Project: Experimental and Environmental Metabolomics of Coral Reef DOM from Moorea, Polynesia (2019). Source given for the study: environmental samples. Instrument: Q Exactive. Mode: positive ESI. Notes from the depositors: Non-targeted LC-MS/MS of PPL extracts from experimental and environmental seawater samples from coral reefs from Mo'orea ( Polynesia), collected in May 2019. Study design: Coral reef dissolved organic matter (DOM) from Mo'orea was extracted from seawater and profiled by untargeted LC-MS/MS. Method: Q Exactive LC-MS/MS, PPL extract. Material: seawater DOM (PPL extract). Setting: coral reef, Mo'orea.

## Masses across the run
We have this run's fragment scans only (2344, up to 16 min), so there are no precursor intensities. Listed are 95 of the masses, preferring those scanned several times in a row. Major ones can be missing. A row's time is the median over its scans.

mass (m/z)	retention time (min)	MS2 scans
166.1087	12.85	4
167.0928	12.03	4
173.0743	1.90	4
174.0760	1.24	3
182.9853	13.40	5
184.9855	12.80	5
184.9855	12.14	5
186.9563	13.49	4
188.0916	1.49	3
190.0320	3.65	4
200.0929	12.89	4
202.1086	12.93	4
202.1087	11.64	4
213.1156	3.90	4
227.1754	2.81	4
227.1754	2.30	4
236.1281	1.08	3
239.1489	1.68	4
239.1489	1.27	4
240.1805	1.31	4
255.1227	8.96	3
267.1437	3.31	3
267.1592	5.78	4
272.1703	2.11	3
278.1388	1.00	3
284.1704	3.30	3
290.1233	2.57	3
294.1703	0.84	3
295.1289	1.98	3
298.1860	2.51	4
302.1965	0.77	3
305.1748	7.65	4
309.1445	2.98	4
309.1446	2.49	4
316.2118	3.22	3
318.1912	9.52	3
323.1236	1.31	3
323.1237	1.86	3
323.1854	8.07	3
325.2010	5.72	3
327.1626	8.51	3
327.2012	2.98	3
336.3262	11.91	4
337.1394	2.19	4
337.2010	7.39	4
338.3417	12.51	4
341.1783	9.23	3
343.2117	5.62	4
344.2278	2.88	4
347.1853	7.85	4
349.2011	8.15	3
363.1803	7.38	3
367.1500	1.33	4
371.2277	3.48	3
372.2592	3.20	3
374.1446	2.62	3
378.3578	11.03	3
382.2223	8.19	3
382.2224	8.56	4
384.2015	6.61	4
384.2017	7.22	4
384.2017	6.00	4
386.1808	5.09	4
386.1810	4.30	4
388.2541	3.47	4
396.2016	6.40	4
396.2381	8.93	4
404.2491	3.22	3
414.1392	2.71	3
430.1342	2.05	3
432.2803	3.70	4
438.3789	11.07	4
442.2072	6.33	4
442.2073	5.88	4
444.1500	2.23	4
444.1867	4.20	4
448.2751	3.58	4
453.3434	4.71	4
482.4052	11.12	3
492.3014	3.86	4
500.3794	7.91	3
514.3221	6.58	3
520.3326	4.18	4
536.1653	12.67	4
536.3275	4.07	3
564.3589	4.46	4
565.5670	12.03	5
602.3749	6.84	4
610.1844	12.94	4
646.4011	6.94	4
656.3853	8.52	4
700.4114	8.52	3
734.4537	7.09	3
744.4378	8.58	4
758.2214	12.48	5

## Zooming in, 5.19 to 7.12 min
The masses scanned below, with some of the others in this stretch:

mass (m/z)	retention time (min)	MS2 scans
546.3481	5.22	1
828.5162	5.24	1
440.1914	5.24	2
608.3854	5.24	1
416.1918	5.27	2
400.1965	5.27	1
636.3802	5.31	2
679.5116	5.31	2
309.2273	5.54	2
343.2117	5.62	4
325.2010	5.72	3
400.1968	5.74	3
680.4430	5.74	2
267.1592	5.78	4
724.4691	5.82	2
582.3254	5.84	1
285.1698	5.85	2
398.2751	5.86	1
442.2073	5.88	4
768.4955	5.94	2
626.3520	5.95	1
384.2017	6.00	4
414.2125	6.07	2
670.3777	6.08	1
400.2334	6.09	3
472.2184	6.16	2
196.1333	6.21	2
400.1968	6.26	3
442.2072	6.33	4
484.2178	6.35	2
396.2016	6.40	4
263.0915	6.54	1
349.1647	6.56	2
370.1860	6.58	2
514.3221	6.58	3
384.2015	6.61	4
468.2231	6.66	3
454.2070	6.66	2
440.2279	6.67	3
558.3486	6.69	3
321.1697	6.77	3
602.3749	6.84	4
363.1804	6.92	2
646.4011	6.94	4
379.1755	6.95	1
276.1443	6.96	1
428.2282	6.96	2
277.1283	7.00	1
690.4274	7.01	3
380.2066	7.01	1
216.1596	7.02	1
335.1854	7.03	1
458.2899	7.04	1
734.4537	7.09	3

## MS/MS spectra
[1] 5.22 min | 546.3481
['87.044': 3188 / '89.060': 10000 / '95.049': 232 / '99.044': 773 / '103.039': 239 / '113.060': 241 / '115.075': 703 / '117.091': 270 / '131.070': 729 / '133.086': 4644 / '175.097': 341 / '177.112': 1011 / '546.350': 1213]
Likely formula C24H48O12 ([M+NH4]+, ion C24H52NO12+). Confidence 0.88.
Candidates, with the chance of each: C=COCCOCCOCCOCCOCCOCCOCCOCCOCCOCCOCCO as [M+NH4]+ (32%); C1COCCOCCOCCOCCOCCOCCOCCOCCOCCOCCOCCO1 as [M+NH4]+ (7%); NCCOCCOCCOCCOCCOCCOCCOCCOCCOCCOCCOCCO as [M+H]+ (5%); C=CCOCC(O)COCCOCCOCCOCCOCCOCCOCCOCCOCCO as [M+NH4]+ (in silico) (3%); other (53%)
Peaks: 546.350 C24H52NO12+ precursor; 177.112 C8H17O4+; 133.086 C6H13O3+; 131.070 C6H11O3+; 115.075 C6H11O2+; 99.044 C5H7O2+; 89.060 C4H9O2+; 87.044 C4H7O2+

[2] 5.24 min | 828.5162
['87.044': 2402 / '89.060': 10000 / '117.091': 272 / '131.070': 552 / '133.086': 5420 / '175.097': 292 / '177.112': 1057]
Likely OCCOCCOCCOCCOCCOCCOCCOCCOCCOCCOCCOCCOCCOCCOCCOCCOCCOCCO (C36H74O19, [M+NH4]+). Confidence 0.70.
Candidates for C36H74O19 [M+NH4]+, with the chance of each: OCCOCCOCCOCCOCCOCCOCCOCCOCCOCCOCCOCCOCCOCCOCCOCCOCCOCCO (70%); other (30%)
Peaks: 177.112 C8H17O4+ (piece *CCOCCOCCOCCO); 133.086 C6H13O3+ (piece *CCOCCOCCO); 131.070 C6H11O3+; 89.060 C4H9O2+ (piece *CCOCCO); 87.044 C4H7O2+

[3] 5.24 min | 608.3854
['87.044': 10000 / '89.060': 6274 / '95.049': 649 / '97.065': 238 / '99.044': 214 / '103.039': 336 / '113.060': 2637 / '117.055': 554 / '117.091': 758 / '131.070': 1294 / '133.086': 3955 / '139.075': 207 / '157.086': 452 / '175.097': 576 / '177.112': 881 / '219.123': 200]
Likely HO-PEG13-OH, OCCOCCOCCOCCOCCOCCOCCOCCOCCOCCOCCOCCOCCO (C26H54O14, [M+NH4]+). Confidence 0.79. Class: Organooxygen compounds.
Candidates for C26H54O14 [M+NH4]+, with the chance of each: HO-PEG13-OH, OCCOCCOCCOCCOCCOCCOCCOCCOCCOCCOCCOCCOCCO (79%); other (21%)
Peaks: 177.112 C8H17O4+ (piece *CCOCCOCCOCCO); 175.097 C8H15O4+; 157.086 C8H13O3+; 133.086 C6H13O3+ (piece *CCOCCOCCO); 131.070 C6H11O3+; 117.091 C6H13O2+; 117.055 C5H9O3+; 113.060 C6H9O2+; 95.049 C6H7O+; 89.060 C4H9O2+ (piece *CCOCCO); 87.044 C4H7O2+

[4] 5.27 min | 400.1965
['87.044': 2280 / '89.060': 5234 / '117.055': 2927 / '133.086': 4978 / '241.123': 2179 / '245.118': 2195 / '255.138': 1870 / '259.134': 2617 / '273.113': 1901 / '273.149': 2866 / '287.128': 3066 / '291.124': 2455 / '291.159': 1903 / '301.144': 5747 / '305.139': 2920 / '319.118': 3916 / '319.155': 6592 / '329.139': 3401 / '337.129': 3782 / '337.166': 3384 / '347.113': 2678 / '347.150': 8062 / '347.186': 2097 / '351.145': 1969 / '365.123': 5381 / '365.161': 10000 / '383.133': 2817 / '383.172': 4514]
Likely formula C19H26O8 ([M+NH4]+, ion C19H30NO8+). Confidence 0.98.
Peaks: 347.150 C19H23O6+; 337.166 C18H25O6+; 337.129 C17H21O7+; 329.139 C19H21O5+; 319.155 C18H23O5+; 319.118 C17H19O6+; 305.139 C17H21O5+; 301.144 C18H21O4+; 291.159 C17H23O4+; 291.124 C16H19O5+; 287.128 C17H19O4+; 273.149 C17H21O3+; 273.113 C16H17O4+; 259.134 C16H19O3+; 255.138 C17H19O2+; 241.123 C16H17O2+; 133.086 C6H13O3+; 117.055 C5H9O3+; 89.060 C4H9O2+; 87.044 C4H7O2+

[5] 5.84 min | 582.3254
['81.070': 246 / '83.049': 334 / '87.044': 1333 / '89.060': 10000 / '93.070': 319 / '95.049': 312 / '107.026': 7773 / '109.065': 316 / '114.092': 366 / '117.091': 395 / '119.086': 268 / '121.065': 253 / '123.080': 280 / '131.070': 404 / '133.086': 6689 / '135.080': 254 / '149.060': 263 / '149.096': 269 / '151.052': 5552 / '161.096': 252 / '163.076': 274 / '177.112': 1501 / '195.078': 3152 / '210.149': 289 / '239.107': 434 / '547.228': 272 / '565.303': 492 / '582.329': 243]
Likely formula C24H49ClO12 ([M+NH4]+, ion C24H53ClNO12+). Confidence 0.94. Class: Organooxygen compounds.
Candidates for C24H49ClO12 [M+NH4]+, with the chance of each: OCCOCCOCCOCCOCCOCCOCCOCCOCCOCCOCCOCCCl (47%); other (53%)
Peaks: 582.329 C24H53ClNO12+ precursor; 239.107 C16H15O2+; 195.078 C8H16ClO3+; 177.112 C8H17O4+; 151.052 C6H12ClO2+; 133.086 C6H13O3+; 131.070 C6H11O3+; 107.026 C4H8ClO+; 89.060 C4H9O2+; 87.044 C4H7O2+

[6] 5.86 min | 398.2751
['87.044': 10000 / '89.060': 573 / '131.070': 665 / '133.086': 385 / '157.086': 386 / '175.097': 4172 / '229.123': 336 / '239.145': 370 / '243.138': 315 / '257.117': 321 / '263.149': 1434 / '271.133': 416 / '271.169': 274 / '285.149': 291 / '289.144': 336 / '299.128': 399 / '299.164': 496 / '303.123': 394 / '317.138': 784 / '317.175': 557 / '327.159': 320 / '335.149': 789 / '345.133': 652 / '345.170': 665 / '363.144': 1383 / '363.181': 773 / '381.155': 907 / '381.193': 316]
Likely formula C18H36O8 ([M+NH4]+, ion C18H40NO8+). Confidence 0.98.
Peaks: 175.097 C8H15O4+; 131.070 C6H11O3+; 89.060 C4H9O2+; 87.044 C4H7O2+

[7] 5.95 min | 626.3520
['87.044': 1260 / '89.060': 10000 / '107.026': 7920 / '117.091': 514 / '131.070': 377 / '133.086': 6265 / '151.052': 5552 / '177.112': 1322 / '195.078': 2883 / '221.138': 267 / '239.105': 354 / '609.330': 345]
Likely formula C26H53ClO13 ([M+NH4]+, ion C26H57ClNO13+). Confidence 0.98. Class: Organooxygen compounds.
Candidates for C26H53ClO13 [M+NH4]+, with the chance of each: OCCOCCOCCOCCOCCOCCOCCOCCOCCOCCOCCOCCOCCCl (43%); other (57%)
Peaks: 195.078 C8H16ClO3+; 177.112 C8H17O4+; 151.052 C6H12ClO2+; 133.086 C6H13O3+; 117.091 C6H13O2+; 107.026 C4H8ClO+; 89.060 C4H9O2+; 87.044 C4H7O2+

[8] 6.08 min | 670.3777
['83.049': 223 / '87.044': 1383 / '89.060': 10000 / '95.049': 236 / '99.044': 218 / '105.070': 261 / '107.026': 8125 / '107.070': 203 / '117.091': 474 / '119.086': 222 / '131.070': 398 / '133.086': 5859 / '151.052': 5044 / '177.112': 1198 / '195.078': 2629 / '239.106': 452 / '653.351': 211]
Likely formula C28H57ClO14 ([M+NH4]+, ion C28H61ClNO14+). Confidence 0.97. Class: Organooxygen compounds.
Candidates for C28H57ClO14 [M+NH4]+, with the chance of each: OCCOCCOCCOCCOCCOCCOCCOCCOCCOCCOCCOCCOCCOCCCl (47%); other (53%)
Peaks: 239.106 C16H15O2+; 195.078 C8H16ClO3+; 177.112 C8H17O4+; 151.052 C6H12ClO2+; 133.086 C6H13O3+; 117.091 C6H13O2+; 107.026 C4H8ClO+; 89.060 C4H9O2+; 87.044 C4H7O2+

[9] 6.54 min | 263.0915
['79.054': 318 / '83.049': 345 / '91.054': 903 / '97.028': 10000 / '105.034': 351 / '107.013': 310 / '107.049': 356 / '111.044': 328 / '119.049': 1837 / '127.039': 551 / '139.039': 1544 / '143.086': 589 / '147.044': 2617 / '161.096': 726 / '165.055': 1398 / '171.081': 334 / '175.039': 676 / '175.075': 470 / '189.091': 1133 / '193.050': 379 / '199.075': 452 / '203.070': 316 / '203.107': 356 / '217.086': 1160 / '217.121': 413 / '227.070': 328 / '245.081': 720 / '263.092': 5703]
The ion is C14H15O5+. Confidence 1.00.
Peaks: 263.092 C14H15O5+ precursor; 245.081 C14H13O4+; 217.086 C13H13O3+; 199.075 C13H11O2+; 189.091 C12H13O2+; 175.075 C11H11O2+; 175.039 C10H7O3+; 165.055 C9H9O3+; 161.096 C11H13O+; 147.044 C9H7O2+; 143.086 C11H11+; 139.039 C7H7O3+; 127.039 C6H7O3+; 119.049 C8H7O+; 97.028 C5H5O2+; 91.054 C7H7+

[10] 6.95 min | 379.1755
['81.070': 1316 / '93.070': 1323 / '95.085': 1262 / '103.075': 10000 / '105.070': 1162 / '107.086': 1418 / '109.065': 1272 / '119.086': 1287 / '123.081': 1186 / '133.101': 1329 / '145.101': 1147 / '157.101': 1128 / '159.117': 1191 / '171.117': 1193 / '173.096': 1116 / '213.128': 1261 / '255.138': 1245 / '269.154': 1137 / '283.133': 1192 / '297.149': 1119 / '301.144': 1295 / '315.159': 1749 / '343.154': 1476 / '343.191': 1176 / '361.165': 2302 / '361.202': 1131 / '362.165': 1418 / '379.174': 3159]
Likely formula C20H26O7 ([M+H]+, ion C20H27O7+). Confidence 0.94.
Peaks: 379.174 C20H27O7+ precursor; 361.165 C20H25O6+; 343.154 C20H23O5+; 315.159 C19H23O4+; 301.144 C18H21O4+; 297.149 C19H21O3+; 283.133 C18H19O3+; 269.154 C18H21O2+; 255.138 C17H19O2+; 213.128 C15H17O+; 173.096 C12H13O+; 171.117 C13H15+; 159.117 C12H15+; 157.101 C12H13+; 145.101 C11H13+; 133.101 C10H13+; 123.081 C8H11O+; 119.086 C9H11+; 109.065 C7H9O+; 107.086 C8H11+; 105.070 C8H9+; 103.075 C5H11O2+; 95.085 C7H11+; 93.070 C7H9+; 81.070 C6H9+

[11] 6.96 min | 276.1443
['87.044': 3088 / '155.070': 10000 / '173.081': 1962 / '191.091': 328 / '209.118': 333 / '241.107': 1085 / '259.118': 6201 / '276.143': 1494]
The ion is C12H22NO6+. Confidence 1.00.
Peaks: 276.143 C12H22NO6+ precursor; 259.118 C12H19O6+; 241.107 C12H17O5+; 173.081 C8H13O4+; 155.070 C8H11O3+; 87.044 C4H7O2+

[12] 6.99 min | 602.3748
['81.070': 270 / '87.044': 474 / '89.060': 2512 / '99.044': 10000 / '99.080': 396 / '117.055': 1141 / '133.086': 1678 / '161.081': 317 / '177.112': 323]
Likely formula C27H52O13 ([M+NH4]+, ion C27H56NO13+). Confidence 0.96.
Peaks: 133.086 C6H13O3+; 117.055 C5H9O3+; 99.044 C5H7O2+; 89.060 C4H9O2+; 87.044 C4H7O2+

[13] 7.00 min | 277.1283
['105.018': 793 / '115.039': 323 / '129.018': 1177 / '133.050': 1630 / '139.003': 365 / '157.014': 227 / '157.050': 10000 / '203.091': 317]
Neutral formula C12H20O7 ([M+H]+); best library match Triethyl citrate, SMILES CCOC(=O)CC(O)(CC(=O)OCC)C(=O)OCC.
Peaks: 203.091 C9H15O5+; 157.050 C7H9O4+; 133.050 C5H9O4+; 129.018 C5H5O4+; 115.039 C5H7O3+; 105.018 C3H5O4+

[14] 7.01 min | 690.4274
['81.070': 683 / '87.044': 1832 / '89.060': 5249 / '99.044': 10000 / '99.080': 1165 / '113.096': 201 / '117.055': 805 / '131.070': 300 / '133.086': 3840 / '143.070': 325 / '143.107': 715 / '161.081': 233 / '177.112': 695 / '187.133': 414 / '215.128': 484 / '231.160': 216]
Likely formula C31H60O15 ([M+NH4]+, ion C31H64NO15+). Confidence 0.99. Class: Organooxygen compounds.
Candidates for C31H60O15 [M+NH4]+, with the chance of each: C#CCOCCOCCOCCOCCOCCOCCOCCOCCOCCOCCOCCOCCOCCOCCO (19%); C=CC(=O)OCCOCCOCCOCCOCCOCCOCCOCCOCCOCCOCCOCCOCCOCC (6%); other (75%)
Peaks: 215.128 C11H19O4+; 187.133 C10H19O3+; 177.112 C8H17O4+; 143.107 C8H15O2+; 133.086 C6H13O3+; 117.055 C5H9O3+; 99.080 C6H11O+; 99.044 C5H7O2+; 89.060 C4H9O2+; 87.044 C4H7O2+; 81.070 C6H9+

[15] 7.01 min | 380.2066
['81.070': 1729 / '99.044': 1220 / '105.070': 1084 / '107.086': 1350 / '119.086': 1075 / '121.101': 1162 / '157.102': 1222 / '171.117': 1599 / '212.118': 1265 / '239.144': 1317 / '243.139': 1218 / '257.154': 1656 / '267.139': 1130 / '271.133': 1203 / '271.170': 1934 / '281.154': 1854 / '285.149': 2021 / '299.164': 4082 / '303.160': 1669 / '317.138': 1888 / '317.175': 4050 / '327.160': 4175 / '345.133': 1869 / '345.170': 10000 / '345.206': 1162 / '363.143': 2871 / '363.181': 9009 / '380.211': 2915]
Likely formula C20H26O6 ([M+NH4]+, ion C20H30NO6+). Confidence 0.97.
Peaks: 380.211 C20H30NO6+ precursor; 363.181 C20H27O6+; 345.170 C20H25O5+; 327.160 C20H23O4+; 317.175 C19H25O4+; 317.138 C18H21O5+; 303.160 C18H23O4+; 299.164 C19H23O3+; 285.149 C18H21O3+; 281.154 C19H21O2+; 271.170 C18H23O2+; 271.133 C17H19O3+; 267.139 C18H19O2+; 257.154 C17H21O2+; 243.139 C16H19O2+; 239.144 C17H19O+; 171.117 C13H15+; 157.102 C12H13+; 121.101 C9H13+; 119.086 C9H11+; 107.086 C8H11+; 105.070 C8H9+; 99.044 C5H7O2+; 81.070 C6H9+

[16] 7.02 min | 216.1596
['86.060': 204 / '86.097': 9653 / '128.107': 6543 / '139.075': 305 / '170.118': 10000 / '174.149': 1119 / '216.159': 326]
C11H21NO3, seen as [M+H]+; assigned to Ethyl 3-(N-butylacetamido)propionate, CCCCN(CCC(=O)OCC)C(C)=O. Confidence 0.96. Class: Carboxylic acids and derivatives.
Candidates for C11H21NO3 [M+H]+, with the chance of each: Ethyl 3-(N-butylacetamido)propionate, CCCCN(CCC(=O)OCC)C(C)=O (96%); other (4%)
Peaks: 216.159 C11H22NO3+ precursor; 174.149 C9H20NO2+; 170.118 C9H16NO2+; 128.107 C7H14NO+ (piece *CN(CCCC)C(C)=O); 86.097 C5H12N+

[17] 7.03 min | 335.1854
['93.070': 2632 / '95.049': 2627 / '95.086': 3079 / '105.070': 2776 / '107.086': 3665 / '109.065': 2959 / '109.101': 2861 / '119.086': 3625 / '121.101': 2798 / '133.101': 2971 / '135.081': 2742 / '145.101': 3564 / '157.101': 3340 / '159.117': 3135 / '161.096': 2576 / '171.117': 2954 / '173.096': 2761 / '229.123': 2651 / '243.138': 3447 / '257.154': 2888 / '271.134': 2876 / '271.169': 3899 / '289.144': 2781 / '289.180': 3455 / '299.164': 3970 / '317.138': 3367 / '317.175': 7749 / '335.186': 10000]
The ion is C19H27O5+. Confidence 1.00.
Peaks: 335.186 C19H27O5+ precursor; 317.175 C19H25O4+; 299.164 C19H23O3+; 289.180 C18H25O3+; 289.144 C17H21O4+; 271.169 C18H23O2+; 271.134 C17H19O3+; 257.154 C17H21O2+; 243.138 C16H19O2+; 229.123 C15H17O2+; 173.096 C12H13O+; 171.117 C13H15+; 161.096 C11H13O+; 159.117 C12H15+; 157.101 C12H13+; 145.101 C11H13+; 135.081 C9H11O+; 133.101 C10H13+; 121.101 C9H13+; 119.086 C9H11+; 109.101 C8H13+; 109.065 C7H9O+; 107.086 C8H11+; 105.070 C8H9+; 95.086 C7H11+; 95.049 C6H7O+; 93.070 C7H9+

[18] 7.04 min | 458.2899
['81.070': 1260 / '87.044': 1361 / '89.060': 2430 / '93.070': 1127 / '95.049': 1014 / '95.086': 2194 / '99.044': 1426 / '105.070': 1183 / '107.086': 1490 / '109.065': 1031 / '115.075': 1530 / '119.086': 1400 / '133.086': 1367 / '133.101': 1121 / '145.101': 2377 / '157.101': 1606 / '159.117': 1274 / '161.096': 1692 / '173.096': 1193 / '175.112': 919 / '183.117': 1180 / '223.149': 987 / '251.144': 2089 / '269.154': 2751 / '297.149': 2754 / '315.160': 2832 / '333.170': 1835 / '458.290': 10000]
The ion is C27H40NO5+. Confidence 0.97.
Peaks: 458.290 C27H40NO5+ precursor; 333.170 C19H25O5+; 315.160 C19H23O4+; 297.149 C19H21O3+; 269.154 C18H21O2+; 251.144 C18H19O+; 223.149 C17H19+; 183.117 C14H15+; 175.112 C12H15O+; 173.096 C12H13O+; 161.096 C11H13O+; 159.117 C12H15+; 157.101 C12H13+; 145.101 C11H13+; 133.101 C10H13+; 119.086 C9H11+; 115.075 C6H11O2+; 109.065 C7H9O+; 107.086 C8H11+; 105.070 C8H9+; 99.044 C5H7O2+; 95.086 C7H11+; 95.049 C6H7O+; 93.070 C7H9+; 87.044 C4H7O2+; 81.070 C6H9+

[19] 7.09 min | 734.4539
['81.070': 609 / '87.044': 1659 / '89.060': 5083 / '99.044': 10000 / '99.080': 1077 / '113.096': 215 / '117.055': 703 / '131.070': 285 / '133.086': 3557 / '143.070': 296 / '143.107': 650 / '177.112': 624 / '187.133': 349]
Likely formula C33H64O16 ([M+NH4]+, ion C33H68NO16+). Confidence 0.97.
Peaks: 177.112 C8H17O4+; 143.107 C8H15O2+; 133.086 C6H13O3+; 117.055 C5H9O3+; 99.080 C6H11O+; 99.044 C5H7O2+; 89.060 C4H9O2+; 87.044 C4H7O2+; 81.070 C6H9+

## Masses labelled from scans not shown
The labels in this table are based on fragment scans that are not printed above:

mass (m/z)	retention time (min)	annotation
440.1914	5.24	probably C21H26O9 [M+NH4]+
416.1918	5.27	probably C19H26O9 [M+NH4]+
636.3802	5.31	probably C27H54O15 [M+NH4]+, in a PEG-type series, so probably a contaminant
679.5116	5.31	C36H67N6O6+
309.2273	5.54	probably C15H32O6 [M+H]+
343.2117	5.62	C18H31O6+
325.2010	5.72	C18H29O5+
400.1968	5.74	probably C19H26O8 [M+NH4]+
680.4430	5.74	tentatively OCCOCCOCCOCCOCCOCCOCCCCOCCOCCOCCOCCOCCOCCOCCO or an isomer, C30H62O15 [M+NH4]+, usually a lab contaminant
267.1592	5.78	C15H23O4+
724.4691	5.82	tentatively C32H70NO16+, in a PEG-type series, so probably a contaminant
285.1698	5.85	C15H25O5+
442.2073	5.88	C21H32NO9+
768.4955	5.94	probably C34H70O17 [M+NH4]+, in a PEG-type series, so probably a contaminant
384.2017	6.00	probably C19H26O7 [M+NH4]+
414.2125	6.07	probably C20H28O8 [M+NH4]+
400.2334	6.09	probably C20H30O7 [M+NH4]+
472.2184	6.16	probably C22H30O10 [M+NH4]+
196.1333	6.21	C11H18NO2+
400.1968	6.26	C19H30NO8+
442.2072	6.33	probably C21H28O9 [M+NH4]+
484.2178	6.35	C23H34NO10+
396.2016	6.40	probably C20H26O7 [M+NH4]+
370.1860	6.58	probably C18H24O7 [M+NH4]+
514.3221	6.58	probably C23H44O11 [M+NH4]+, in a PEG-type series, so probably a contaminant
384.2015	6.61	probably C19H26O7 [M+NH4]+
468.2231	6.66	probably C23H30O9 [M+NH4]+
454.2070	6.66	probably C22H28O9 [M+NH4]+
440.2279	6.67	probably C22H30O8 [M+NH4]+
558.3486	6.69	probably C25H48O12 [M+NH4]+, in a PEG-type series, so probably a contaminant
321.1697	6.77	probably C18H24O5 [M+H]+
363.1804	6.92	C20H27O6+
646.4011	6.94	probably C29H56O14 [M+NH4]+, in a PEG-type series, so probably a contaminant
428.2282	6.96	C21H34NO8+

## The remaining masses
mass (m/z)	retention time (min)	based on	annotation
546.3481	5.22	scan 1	probably C24H48O12 [M+NH4]+, in a PEG-type series, so probably a contaminant
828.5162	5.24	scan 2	likely OCCOCCOCCOCCOCCOCCOCCOCCOCCOCCOCCOCCOCCOCCOCCOCCOCCOCCO, C36H74O19 [M+NH4]+, usually a lab contaminant
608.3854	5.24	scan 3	likely HO-PEG13-OH, C26H54O14 [M+NH4]+, usually a lab contaminant
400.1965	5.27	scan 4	probably C19H26O8 [M+NH4]+
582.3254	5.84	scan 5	probably C24H49ClO12 [M+NH4]+, in a PEG-type series, so probably a contaminant
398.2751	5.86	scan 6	probably C18H36O8 [M+NH4]+, in a PEG-type series, so probably a contaminant
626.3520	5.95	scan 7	probably C26H53ClO13 [M+NH4]+, in a PEG-type series, so probably a contaminant
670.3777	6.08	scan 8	probably C28H57ClO14 [M+NH4]+, in a PEG-type series, so probably a contaminant
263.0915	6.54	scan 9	C14H15O5+
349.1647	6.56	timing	probably [M+H-H2O]+ of the molecule that gives 384.2015 (C19H26O7)
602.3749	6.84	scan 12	probably C27H52O13 [M+NH4]+, in a PEG-type series, so probably a contaminant
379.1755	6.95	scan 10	probably C20H26O7 [M+H]+
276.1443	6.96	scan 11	C12H22NO6+
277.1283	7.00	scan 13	putatively Triethyl citrate, C12H20O7 [M+H]+, usually a lab contaminant
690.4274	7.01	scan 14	probably C31H60O15 [M+NH4]+, in a PEG-type series, so probably a contaminant
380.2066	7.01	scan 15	probably C20H26O6 [M+NH4]+
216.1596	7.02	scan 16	Ethyl 3-(N-butylacetamido)propionate, C11H21NO3 [M+H]+
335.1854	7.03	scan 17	C19H27O5+
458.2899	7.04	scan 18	C27H40NO5+
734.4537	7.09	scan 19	probably C33H64O16 [M+NH4]+, in a PEG-type series, so probably a contaminant

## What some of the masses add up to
- At 6.61 min, 2 masses probably come from one molecule, C19H26O7: 384.2015 [M+NH4]+ and 349.1647 [M+H-H2O]+.